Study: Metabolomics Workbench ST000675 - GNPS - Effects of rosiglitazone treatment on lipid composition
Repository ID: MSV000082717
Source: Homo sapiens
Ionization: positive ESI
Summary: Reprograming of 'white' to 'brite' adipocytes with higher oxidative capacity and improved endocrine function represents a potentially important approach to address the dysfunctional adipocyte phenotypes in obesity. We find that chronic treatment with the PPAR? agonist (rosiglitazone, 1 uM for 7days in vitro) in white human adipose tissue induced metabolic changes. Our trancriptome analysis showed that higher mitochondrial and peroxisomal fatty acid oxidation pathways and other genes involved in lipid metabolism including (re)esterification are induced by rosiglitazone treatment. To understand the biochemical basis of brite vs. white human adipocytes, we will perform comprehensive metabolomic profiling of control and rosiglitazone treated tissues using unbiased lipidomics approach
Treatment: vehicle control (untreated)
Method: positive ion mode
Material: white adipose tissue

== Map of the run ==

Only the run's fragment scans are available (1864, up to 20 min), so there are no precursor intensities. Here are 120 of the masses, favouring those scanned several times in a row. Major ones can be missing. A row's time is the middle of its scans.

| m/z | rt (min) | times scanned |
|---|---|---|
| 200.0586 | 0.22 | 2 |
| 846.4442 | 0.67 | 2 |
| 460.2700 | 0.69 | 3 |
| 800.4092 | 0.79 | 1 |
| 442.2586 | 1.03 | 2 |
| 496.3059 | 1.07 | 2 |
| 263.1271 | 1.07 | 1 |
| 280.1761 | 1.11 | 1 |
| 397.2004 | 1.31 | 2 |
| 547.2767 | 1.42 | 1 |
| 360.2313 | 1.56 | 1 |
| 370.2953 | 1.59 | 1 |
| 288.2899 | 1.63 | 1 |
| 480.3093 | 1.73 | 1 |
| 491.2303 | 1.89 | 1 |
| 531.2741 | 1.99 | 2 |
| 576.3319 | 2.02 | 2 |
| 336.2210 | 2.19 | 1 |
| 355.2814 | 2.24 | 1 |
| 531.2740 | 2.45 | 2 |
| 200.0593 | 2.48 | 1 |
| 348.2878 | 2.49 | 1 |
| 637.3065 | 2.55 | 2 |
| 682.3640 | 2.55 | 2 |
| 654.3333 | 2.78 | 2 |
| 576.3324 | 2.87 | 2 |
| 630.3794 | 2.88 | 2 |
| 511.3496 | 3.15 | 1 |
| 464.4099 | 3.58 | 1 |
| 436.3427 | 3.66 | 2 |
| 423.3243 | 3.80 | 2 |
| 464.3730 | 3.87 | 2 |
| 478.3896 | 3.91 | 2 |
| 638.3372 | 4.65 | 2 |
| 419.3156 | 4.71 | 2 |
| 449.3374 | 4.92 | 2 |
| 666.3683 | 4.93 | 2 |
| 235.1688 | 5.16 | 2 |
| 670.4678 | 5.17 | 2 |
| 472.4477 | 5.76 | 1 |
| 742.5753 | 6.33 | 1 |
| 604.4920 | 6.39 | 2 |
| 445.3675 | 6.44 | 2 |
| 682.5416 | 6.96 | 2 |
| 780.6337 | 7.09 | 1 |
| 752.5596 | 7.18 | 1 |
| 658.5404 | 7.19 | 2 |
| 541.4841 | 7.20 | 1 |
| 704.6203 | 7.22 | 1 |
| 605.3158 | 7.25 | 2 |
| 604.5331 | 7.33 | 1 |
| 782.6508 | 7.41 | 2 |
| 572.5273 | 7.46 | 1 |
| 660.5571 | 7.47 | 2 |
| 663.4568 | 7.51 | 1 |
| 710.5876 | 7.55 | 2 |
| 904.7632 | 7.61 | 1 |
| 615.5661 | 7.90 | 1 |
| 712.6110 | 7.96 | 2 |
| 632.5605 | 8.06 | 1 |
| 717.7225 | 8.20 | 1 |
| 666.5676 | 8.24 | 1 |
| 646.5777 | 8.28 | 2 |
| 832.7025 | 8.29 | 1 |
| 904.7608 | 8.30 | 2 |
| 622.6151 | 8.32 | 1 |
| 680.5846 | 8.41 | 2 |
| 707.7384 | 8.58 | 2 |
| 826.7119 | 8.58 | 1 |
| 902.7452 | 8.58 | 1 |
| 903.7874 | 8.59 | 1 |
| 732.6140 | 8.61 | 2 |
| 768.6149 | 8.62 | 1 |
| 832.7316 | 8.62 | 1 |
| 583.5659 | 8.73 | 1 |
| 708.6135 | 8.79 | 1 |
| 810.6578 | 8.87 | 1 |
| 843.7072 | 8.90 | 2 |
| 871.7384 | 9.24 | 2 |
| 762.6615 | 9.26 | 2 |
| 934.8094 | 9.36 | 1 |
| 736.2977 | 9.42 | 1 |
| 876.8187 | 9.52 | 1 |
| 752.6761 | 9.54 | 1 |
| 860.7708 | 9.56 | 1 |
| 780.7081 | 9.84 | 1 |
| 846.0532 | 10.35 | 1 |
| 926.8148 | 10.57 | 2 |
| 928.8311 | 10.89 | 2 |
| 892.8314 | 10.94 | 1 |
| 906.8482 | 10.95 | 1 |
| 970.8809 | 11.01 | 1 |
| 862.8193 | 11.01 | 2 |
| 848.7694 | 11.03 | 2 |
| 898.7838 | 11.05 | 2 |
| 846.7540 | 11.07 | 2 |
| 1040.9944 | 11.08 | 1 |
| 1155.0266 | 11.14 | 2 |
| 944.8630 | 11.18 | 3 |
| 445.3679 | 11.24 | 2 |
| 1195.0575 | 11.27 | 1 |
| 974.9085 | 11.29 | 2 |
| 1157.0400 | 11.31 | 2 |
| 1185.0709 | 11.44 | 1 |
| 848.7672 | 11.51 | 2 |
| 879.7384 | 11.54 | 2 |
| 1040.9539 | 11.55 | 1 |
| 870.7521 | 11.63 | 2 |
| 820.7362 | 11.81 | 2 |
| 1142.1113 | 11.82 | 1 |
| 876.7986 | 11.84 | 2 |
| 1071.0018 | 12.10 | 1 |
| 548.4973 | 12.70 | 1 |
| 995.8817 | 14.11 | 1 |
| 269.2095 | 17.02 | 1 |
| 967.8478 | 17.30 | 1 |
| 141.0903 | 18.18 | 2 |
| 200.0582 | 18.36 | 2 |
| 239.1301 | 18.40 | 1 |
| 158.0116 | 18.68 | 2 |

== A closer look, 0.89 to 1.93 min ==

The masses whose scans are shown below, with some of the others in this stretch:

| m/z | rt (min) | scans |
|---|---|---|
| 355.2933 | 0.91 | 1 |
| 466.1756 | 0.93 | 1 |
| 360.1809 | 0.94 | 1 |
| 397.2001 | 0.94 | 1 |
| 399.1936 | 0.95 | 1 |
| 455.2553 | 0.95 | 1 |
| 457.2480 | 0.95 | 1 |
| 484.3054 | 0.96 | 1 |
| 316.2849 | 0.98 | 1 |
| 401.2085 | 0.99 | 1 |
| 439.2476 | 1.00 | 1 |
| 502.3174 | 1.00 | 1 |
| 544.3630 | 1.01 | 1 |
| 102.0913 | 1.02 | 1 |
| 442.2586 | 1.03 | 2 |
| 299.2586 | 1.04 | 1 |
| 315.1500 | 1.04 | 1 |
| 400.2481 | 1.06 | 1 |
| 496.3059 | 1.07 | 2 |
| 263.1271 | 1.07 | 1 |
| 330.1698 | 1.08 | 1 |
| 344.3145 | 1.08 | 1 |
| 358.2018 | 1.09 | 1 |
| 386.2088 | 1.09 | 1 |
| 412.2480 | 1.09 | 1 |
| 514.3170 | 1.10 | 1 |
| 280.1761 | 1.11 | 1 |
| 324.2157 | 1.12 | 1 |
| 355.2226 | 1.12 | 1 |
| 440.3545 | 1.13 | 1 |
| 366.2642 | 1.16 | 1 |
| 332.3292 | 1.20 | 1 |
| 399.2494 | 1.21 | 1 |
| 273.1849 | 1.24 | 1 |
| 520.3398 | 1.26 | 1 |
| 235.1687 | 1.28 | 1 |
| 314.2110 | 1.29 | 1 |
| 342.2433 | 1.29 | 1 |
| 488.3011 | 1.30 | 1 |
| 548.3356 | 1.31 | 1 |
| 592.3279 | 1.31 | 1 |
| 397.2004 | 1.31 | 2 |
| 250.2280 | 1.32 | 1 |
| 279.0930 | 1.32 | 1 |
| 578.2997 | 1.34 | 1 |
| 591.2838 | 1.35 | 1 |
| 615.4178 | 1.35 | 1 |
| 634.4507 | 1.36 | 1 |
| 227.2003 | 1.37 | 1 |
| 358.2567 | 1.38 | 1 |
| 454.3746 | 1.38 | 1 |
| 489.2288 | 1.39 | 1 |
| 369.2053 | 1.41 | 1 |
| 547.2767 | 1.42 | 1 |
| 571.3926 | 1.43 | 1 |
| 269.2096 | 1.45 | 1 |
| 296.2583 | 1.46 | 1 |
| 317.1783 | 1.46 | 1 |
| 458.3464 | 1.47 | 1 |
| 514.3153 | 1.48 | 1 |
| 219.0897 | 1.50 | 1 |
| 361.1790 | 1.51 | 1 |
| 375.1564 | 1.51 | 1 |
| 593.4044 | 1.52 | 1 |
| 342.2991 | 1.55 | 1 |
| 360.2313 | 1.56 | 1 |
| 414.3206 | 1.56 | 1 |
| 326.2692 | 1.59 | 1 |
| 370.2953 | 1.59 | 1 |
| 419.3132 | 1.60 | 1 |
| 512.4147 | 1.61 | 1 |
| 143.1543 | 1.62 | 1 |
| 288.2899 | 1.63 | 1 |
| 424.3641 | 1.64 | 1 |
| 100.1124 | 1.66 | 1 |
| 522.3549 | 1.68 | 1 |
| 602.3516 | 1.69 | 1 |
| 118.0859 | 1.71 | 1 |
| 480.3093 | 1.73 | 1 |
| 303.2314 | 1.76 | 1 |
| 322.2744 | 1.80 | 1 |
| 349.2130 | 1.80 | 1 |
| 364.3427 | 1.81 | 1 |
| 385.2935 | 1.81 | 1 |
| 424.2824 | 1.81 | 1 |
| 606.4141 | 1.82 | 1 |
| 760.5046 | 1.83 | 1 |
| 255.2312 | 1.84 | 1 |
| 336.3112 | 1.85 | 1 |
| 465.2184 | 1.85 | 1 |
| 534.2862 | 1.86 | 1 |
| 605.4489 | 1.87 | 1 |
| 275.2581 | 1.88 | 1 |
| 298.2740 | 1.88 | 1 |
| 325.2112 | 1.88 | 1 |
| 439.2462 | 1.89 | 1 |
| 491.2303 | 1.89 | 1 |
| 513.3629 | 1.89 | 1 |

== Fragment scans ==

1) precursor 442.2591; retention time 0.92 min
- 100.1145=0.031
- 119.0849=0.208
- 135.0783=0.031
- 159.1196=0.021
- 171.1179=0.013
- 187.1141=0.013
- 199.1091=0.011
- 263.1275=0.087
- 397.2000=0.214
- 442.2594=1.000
Ion formula probably C26H36NO5+. Confidence 0.56.
Annotated peaks: 442.2594 = C26H36NO5+ (precursor) | 397.2000 = C24H29O5+ (loss of C2H7N) | 263.1275 = C15H19O4+ | 171.1179 = C13H15+ | 119.0849 = C9H11+

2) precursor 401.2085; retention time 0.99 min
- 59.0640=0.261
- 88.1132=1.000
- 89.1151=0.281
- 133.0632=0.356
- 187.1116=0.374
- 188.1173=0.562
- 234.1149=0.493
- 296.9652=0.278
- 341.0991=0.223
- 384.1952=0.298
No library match. No confident formula. Fragments with one fitting formula: 88.1132 C5H14N+.

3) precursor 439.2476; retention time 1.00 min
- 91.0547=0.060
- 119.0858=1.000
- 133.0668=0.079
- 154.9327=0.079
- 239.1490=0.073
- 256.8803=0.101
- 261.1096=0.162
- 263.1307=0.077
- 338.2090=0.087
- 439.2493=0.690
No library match. No confident formula. Fragments with one fitting formula: 119.0858 C9H11+, 91.0547 C7H7+.

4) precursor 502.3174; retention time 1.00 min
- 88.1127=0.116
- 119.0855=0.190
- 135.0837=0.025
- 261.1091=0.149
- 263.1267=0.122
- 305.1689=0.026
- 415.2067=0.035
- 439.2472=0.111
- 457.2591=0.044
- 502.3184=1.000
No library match. Candidate ion formulas, none certain: C22H49NO9P+ 0.41. Losses from the precursor: C2H7N to 457.2591. Fragments with one fitting formula: 119.0855 C9H11+, 88.1127 C5H14N+.

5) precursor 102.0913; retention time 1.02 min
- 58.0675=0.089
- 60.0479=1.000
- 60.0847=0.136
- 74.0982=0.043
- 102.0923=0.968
Ion formula probably C5H12NO+.

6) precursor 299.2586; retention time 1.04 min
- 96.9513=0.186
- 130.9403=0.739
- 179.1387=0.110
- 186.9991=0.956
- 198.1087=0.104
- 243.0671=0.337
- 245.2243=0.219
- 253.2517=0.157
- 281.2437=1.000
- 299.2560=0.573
Composition C18H35O3+; not identified further. A better scan would help confirm this.

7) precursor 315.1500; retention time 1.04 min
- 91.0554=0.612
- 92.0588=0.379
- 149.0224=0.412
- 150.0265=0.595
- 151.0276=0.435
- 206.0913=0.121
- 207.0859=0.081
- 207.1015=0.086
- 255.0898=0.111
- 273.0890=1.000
Ion formula probably C19H21O4+. What was isolated is the M+2 isotope of that ion.

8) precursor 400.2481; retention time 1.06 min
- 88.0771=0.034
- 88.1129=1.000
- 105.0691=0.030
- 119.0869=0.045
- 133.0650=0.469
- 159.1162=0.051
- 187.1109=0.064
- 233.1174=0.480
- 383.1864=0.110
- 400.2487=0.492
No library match. Candidate ion formulas, none certain: C24H34NO4+ 0.83. If C24H34NO4+: peaks explained: 233.1174 C14H17O3+, 187.1109 C13H15O+, 159.1162 C12H15+, 133.0650 C9H9O+, 88.1129 C5H14N+.

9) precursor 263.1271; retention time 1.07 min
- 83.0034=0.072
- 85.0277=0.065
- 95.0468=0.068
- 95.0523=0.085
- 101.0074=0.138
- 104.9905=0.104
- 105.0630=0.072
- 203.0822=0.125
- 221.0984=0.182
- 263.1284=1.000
Ion formula probably C15H19O4+. This spectrum alone may not be enough to confirm it.

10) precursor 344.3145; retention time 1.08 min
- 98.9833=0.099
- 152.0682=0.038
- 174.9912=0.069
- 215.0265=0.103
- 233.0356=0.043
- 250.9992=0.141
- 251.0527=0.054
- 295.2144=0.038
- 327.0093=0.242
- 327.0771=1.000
Ion formula probably C20H42NO3+. Much of the strong signal is not assigned to this ion.

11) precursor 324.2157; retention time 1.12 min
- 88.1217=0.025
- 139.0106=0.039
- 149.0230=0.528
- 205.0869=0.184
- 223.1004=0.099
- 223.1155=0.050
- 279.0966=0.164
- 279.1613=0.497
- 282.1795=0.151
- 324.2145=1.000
Composition C18H30NO4+; not identified further. A better scan would help confirm this.

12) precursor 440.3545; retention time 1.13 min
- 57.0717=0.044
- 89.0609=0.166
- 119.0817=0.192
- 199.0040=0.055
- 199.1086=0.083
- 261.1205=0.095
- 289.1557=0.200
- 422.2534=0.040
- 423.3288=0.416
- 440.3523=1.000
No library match. No confident formula. Losses from the precursor: NH3 to 423.3288. Fragments with one fitting formula: 89.0609 C4H9O2+. Commonly read as 89.0609 (polyethylene glycol unit), though other structures fit.

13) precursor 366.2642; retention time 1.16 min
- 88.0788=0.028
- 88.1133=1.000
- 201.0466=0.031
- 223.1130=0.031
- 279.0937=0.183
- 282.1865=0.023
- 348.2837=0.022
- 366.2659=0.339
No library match. Candidate ion formulas, none certain: C21H36NO4+ 0.66. Fragments with one fitting formula: 88.1133 C5H14N+.

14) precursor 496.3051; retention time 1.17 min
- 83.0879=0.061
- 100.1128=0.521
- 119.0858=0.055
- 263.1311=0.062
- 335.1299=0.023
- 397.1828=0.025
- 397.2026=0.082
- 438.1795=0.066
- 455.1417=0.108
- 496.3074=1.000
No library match. Candidate ion formulas, none certain: C30H42NO5+ 0.22. Fragments with one fitting formula: 119.0858 C9H11+, 100.1128 C6H14N+.

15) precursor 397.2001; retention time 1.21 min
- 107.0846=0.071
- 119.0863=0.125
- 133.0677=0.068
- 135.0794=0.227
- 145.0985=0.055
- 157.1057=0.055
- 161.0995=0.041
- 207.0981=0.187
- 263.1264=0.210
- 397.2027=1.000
Composition C24H29O5+; not identified further. A better scan would help confirm this. Confidence 0.94.
Annotated peaks: 397.2027 = C24H29O5+ (precursor) | 263.1264 = C15H19O4+ | 135.0794 = C9H11O+ | 119.0863 = C9H11+ | 107.0846 = C8H11+

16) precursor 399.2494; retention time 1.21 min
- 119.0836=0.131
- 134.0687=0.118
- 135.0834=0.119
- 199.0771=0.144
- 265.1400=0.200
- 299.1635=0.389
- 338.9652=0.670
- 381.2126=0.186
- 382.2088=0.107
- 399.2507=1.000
Composition C18H40O7P+; not identified further. A better scan would help confirm this.

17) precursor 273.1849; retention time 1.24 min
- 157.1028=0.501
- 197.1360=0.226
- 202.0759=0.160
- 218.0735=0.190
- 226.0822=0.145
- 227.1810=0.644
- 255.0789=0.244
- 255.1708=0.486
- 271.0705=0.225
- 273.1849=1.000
Ion formula probably C18H25O2+.

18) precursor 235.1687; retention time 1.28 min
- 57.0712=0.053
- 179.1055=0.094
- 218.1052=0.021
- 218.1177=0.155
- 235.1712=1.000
Likely formula C15H22O2 ([M+H]+, ion C15H23O2+).

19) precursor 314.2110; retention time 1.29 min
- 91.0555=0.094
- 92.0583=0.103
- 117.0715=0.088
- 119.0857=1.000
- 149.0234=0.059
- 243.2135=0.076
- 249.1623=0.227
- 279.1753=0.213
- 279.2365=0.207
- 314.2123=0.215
Ion formula probably C20H28NO2+. This ion alone may not settle the call. Confidence 0.76.
Annotated peaks: 314.2123 = C20H28NO2+ (precursor) | 279.1753 = C20H23O+ (loss of H2O + NH3) | 249.1623 = C19H21+ | 119.0857 = C9H11+

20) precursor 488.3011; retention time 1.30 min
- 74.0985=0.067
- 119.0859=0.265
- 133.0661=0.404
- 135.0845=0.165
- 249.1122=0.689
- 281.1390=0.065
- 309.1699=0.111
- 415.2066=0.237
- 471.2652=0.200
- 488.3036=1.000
Ion formula probably C28H42NO6+. A better scan would help confirm this. Confidence 0.86.
Annotated peaks: 488.3036 = C28H42NO6+ (precursor) | 309.1699 = C17H25O5+ | 281.1390 = C15H21O5+ | 249.1122 = C14H17O4+ | 119.0859 = C9H11+

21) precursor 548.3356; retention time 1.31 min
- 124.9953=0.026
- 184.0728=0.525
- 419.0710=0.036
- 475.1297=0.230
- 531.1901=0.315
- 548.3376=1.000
Ion formula probably C27H51NO8P+. A better scan would help confirm this.

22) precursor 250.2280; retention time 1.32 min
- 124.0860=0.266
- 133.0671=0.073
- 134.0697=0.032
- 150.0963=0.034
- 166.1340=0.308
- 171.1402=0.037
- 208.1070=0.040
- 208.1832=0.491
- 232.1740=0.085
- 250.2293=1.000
Ion formula probably C15H28N3+. A better scan would help confirm this.

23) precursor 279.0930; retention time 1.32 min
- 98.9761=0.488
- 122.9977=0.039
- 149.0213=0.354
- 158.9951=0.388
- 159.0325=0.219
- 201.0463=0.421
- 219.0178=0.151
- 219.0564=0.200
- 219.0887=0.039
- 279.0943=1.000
Composition C18H16OP+; not identified further. Much of the strong signal is not assigned to this ion.

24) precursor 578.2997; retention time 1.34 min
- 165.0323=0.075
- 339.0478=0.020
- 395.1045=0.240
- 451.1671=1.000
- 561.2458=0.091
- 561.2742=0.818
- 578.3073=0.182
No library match. Candidate ion formulas, none certain: C36H40N3O4+ 0.20. Losses from the precursor: NH3 to 561.2742.

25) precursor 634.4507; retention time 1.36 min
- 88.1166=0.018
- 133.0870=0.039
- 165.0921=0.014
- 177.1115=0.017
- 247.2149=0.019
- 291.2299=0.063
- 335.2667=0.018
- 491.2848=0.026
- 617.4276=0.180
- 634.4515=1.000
Tentatively Nonoxynol-9, CCCCCCCCCc1ccc(OCCOCCOCCOCCOCCOCCOCCOCCOCCO)cc1 (C33H60O10, [M+NH4]+). Confidence 0.62. Likely class: Phenol ethers.
Possible structures for C33H60O10 [M+NH4]+ (probability): Nonoxynol-9, CCCCCCCCCc1ccc(OCCOCCOCCOCCOCCOCCOCCOCCOCCO)cc1 0.62 | CCC(C)CCC(CC)c1ccc(OCCOCCOCCOCCOCCOCCOCCOCCOCCO)cc1 0.07 | CCC(C)CC(C)(CC)c1ccc(OCCOCCOCCOCCOCCOCCOCCOCCOCCO)cc1 0.06 | CCCCCCC(C)(C)c1ccc(OCCOCCOCCOCCOCCOCCOCCOCCOCCO)cc1 0.04 | other 0.21
Annotated peaks: 634.4515 = C33H64NO10+ (precursor) | 617.4276 = C33H61O10+ (loss of NH3) | 491.2848 = C24H43O10+ | 291.2299 = C19H31O2+ | 177.1115 = C8H17O4+ | 165.0921 = C10H13O2+ | 133.0870 = C6H13O3+

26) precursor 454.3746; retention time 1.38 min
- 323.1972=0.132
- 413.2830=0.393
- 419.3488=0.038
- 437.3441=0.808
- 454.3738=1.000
Composition C23H52NO7+; not identified further. A better scan would help confirm this.

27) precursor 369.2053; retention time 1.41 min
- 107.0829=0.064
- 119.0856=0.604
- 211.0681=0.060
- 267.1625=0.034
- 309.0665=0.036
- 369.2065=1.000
Ion formula probably C23H29O4+. Confidence 0.59.
Annotated peaks: 369.2065 = C23H29O4+ (precursor) | 119.0856 = C9H11+

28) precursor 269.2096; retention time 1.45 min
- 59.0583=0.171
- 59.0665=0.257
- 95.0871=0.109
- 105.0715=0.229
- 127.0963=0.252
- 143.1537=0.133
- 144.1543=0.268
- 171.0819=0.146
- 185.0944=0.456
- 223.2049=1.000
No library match. No confident formula. Losses from the precursor: CH2O2 to 223.2049.

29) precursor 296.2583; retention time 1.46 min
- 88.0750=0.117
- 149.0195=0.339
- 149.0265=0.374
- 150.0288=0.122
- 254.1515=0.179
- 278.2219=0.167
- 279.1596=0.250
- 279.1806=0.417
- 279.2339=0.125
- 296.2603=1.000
Ion formula probably C18H34NO2+.

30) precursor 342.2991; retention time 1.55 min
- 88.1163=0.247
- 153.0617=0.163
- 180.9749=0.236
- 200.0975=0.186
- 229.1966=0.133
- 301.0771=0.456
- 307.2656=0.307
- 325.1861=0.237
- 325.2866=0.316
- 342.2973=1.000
Ion formula probably C20H40NO3+. A better scan would help confirm this.

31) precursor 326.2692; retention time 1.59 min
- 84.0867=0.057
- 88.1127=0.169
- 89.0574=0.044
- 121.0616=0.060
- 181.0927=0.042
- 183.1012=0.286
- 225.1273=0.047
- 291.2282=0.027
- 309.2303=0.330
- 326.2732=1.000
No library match. Candidate ion formulas, none certain: C19H36NO3+ 0.62. Top candidate: [M+H]+ of C19H35NO3. If C19H36NO3+: fragments: 183.1012 C10H15O3+, 88.1127 C5H14N+.

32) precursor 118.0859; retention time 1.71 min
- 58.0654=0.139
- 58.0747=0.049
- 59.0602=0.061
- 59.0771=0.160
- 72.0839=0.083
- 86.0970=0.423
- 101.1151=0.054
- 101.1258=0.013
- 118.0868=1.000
Composition C5H12NO2+; not identified further.

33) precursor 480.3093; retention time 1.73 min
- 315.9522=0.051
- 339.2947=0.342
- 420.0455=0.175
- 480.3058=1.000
Ion formula probably C23H47NO7P+. A better scan would help confirm this.

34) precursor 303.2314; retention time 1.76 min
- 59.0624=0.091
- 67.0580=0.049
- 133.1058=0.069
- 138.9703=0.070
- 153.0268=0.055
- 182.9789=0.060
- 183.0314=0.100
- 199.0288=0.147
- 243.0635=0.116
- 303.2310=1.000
Ion formula probably C20H31O2+. A better scan would help confirm this.

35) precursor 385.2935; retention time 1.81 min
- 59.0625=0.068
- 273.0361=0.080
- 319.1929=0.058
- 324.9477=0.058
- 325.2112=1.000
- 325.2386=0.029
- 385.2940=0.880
Ion formula probably C20H42NaO5+. This ion alone may not settle the call.

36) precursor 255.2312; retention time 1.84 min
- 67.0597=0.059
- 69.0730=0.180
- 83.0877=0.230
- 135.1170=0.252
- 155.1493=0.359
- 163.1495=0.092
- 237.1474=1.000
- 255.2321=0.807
Ion formula probably C16H31O2+.

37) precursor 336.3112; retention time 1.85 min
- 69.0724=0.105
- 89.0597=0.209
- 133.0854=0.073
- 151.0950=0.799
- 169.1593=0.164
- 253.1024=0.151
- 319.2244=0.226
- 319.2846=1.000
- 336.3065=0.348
[M+NH4]+ of C18H38O4; probably Triethylene Glycol Monododecyl Ether, CCCCCCCCCCCCOCCOCCOCCO or a near isomer. Confidence 0.78. Likely class: Organooxygen compounds.
Annotated peaks: 319.2846 = C18H39O4+ (loss of NH3) | 169.1593 = C11H21O+

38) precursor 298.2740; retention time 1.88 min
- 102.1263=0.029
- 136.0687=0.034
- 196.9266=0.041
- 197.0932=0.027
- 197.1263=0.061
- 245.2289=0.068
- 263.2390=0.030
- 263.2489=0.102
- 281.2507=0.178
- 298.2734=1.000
Ion formula probably C18H36NO2+. A better scan would help confirm this.

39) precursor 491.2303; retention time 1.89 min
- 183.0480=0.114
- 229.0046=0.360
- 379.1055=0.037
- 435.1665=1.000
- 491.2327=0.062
Ion formula probably C23H41O7P2+.

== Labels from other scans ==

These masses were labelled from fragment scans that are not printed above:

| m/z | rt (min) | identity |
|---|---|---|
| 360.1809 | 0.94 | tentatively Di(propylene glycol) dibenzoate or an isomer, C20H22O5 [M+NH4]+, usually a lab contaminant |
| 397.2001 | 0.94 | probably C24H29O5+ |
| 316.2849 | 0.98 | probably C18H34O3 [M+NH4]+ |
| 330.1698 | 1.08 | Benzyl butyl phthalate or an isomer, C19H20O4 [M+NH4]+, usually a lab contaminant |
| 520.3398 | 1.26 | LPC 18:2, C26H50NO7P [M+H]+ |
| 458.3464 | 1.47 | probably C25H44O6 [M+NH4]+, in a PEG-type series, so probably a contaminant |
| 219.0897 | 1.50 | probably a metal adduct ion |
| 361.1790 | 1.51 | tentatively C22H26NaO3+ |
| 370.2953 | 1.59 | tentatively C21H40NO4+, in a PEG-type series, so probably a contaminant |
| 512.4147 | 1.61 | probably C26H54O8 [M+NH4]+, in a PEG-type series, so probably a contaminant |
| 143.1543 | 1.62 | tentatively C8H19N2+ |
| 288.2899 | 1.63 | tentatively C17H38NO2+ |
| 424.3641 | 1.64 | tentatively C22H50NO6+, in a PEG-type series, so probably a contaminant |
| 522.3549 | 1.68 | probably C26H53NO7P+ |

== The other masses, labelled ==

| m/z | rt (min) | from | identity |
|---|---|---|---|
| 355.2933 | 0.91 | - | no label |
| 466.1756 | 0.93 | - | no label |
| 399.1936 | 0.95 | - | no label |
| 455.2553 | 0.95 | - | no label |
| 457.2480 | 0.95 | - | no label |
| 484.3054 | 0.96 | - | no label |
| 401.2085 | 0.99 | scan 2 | no label |
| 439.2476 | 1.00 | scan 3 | no label |
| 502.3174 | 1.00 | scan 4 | no label |
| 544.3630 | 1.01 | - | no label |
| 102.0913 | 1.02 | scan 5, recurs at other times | tentatively C5H12NO+ (perhaps background, or a peak's tail) |
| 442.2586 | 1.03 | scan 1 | tentatively C26H36NO5+ |
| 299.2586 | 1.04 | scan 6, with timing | probably [M+H]+ of the molecule that gives 316.2849 (C18H34O3) |
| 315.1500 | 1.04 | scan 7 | perhaps an isotope peak of C19H21O4+ |
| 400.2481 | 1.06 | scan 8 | no label |
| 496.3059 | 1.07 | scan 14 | no label |
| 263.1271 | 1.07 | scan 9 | tentatively C15H19O4+ |
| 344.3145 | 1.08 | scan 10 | tentatively C20H42NO3+ (the spectrum may be mixed) |
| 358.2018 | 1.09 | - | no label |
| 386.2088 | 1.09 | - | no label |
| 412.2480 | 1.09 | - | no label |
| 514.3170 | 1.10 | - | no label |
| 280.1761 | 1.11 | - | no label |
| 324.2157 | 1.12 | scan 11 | probably C18H30NO4+ |
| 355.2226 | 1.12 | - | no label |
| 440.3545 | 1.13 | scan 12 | no label |
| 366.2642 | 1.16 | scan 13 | no label |
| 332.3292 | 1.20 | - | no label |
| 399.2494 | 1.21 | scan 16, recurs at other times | probably C18H40O7P+ (perhaps background, or a peak's tail) |
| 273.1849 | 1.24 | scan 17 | tentatively C18H25O2+ |
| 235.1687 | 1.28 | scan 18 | probably C15H22O2 [M+H]+ |
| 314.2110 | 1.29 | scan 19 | tentatively C20H28NO2+ |
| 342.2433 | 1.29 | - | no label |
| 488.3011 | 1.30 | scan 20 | tentatively C28H42NO6+ |
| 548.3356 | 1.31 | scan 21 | tentatively C27H51NO8P+ |
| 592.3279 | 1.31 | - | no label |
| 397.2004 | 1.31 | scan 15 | probably C24H29O5+ |
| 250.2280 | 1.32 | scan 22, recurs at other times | tentatively C15H28N3+ (perhaps background, or a peak's tail) |
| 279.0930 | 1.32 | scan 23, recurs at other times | probably C18H16OP+ (the spectrum may be mixed) (perhaps background, or a peak's tail) |
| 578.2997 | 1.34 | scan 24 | no label |
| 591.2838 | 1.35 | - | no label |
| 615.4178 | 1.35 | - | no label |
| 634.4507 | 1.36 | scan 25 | tentatively Nonoxynol-9, C33H60O10 [M+NH4]+, usually a lab contaminant |
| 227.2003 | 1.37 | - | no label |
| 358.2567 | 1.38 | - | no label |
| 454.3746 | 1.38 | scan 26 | probably C23H52NO7+ |
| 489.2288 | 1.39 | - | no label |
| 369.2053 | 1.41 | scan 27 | tentatively C23H29O4+ |
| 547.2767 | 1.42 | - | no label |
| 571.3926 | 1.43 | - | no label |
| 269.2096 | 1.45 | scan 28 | no label |
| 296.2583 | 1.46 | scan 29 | tentatively C18H34NO2+ |
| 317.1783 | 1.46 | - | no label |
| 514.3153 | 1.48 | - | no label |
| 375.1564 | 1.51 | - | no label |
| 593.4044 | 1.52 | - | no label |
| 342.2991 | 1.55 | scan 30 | tentatively C20H40NO3+ |
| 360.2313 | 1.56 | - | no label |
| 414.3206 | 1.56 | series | probably an ethoxylated polymer, one of a series with steps of C2H4O |
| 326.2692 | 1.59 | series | probably an ethoxylated polymer, one of a series with steps of C2H4O |
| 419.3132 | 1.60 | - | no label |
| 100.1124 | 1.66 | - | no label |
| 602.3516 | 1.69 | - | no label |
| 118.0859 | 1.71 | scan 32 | probably C5H12NO2+ |
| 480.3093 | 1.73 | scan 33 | tentatively C23H47NO7P+ |
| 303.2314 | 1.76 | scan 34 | tentatively C20H31O2+ |
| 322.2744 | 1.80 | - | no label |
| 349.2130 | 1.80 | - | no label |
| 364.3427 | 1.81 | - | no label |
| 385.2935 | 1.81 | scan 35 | tentatively C20H42NaO5+ |
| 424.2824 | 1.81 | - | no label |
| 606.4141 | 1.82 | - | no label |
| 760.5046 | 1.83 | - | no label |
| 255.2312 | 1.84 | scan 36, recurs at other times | tentatively C16H31O2+ (perhaps background, or a peak's tail) |
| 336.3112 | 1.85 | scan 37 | likely Triethylene Glycol Monododecyl Ether or an isomer, C18H38O4 [M+NH4]+, usually a lab contaminant |
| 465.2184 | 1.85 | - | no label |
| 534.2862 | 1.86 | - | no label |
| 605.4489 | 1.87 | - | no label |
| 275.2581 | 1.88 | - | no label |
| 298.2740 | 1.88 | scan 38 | tentatively C18H36NO2+ |
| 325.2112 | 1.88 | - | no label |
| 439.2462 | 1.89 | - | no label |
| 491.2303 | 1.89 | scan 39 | tentatively C23H41O7P2+ |
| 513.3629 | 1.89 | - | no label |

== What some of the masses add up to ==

- At 0.98 min, 2 masses probably come from one molecule, C18H34O3: 316.2849 [M+NH4]+ and 299.2586 [M+H]+.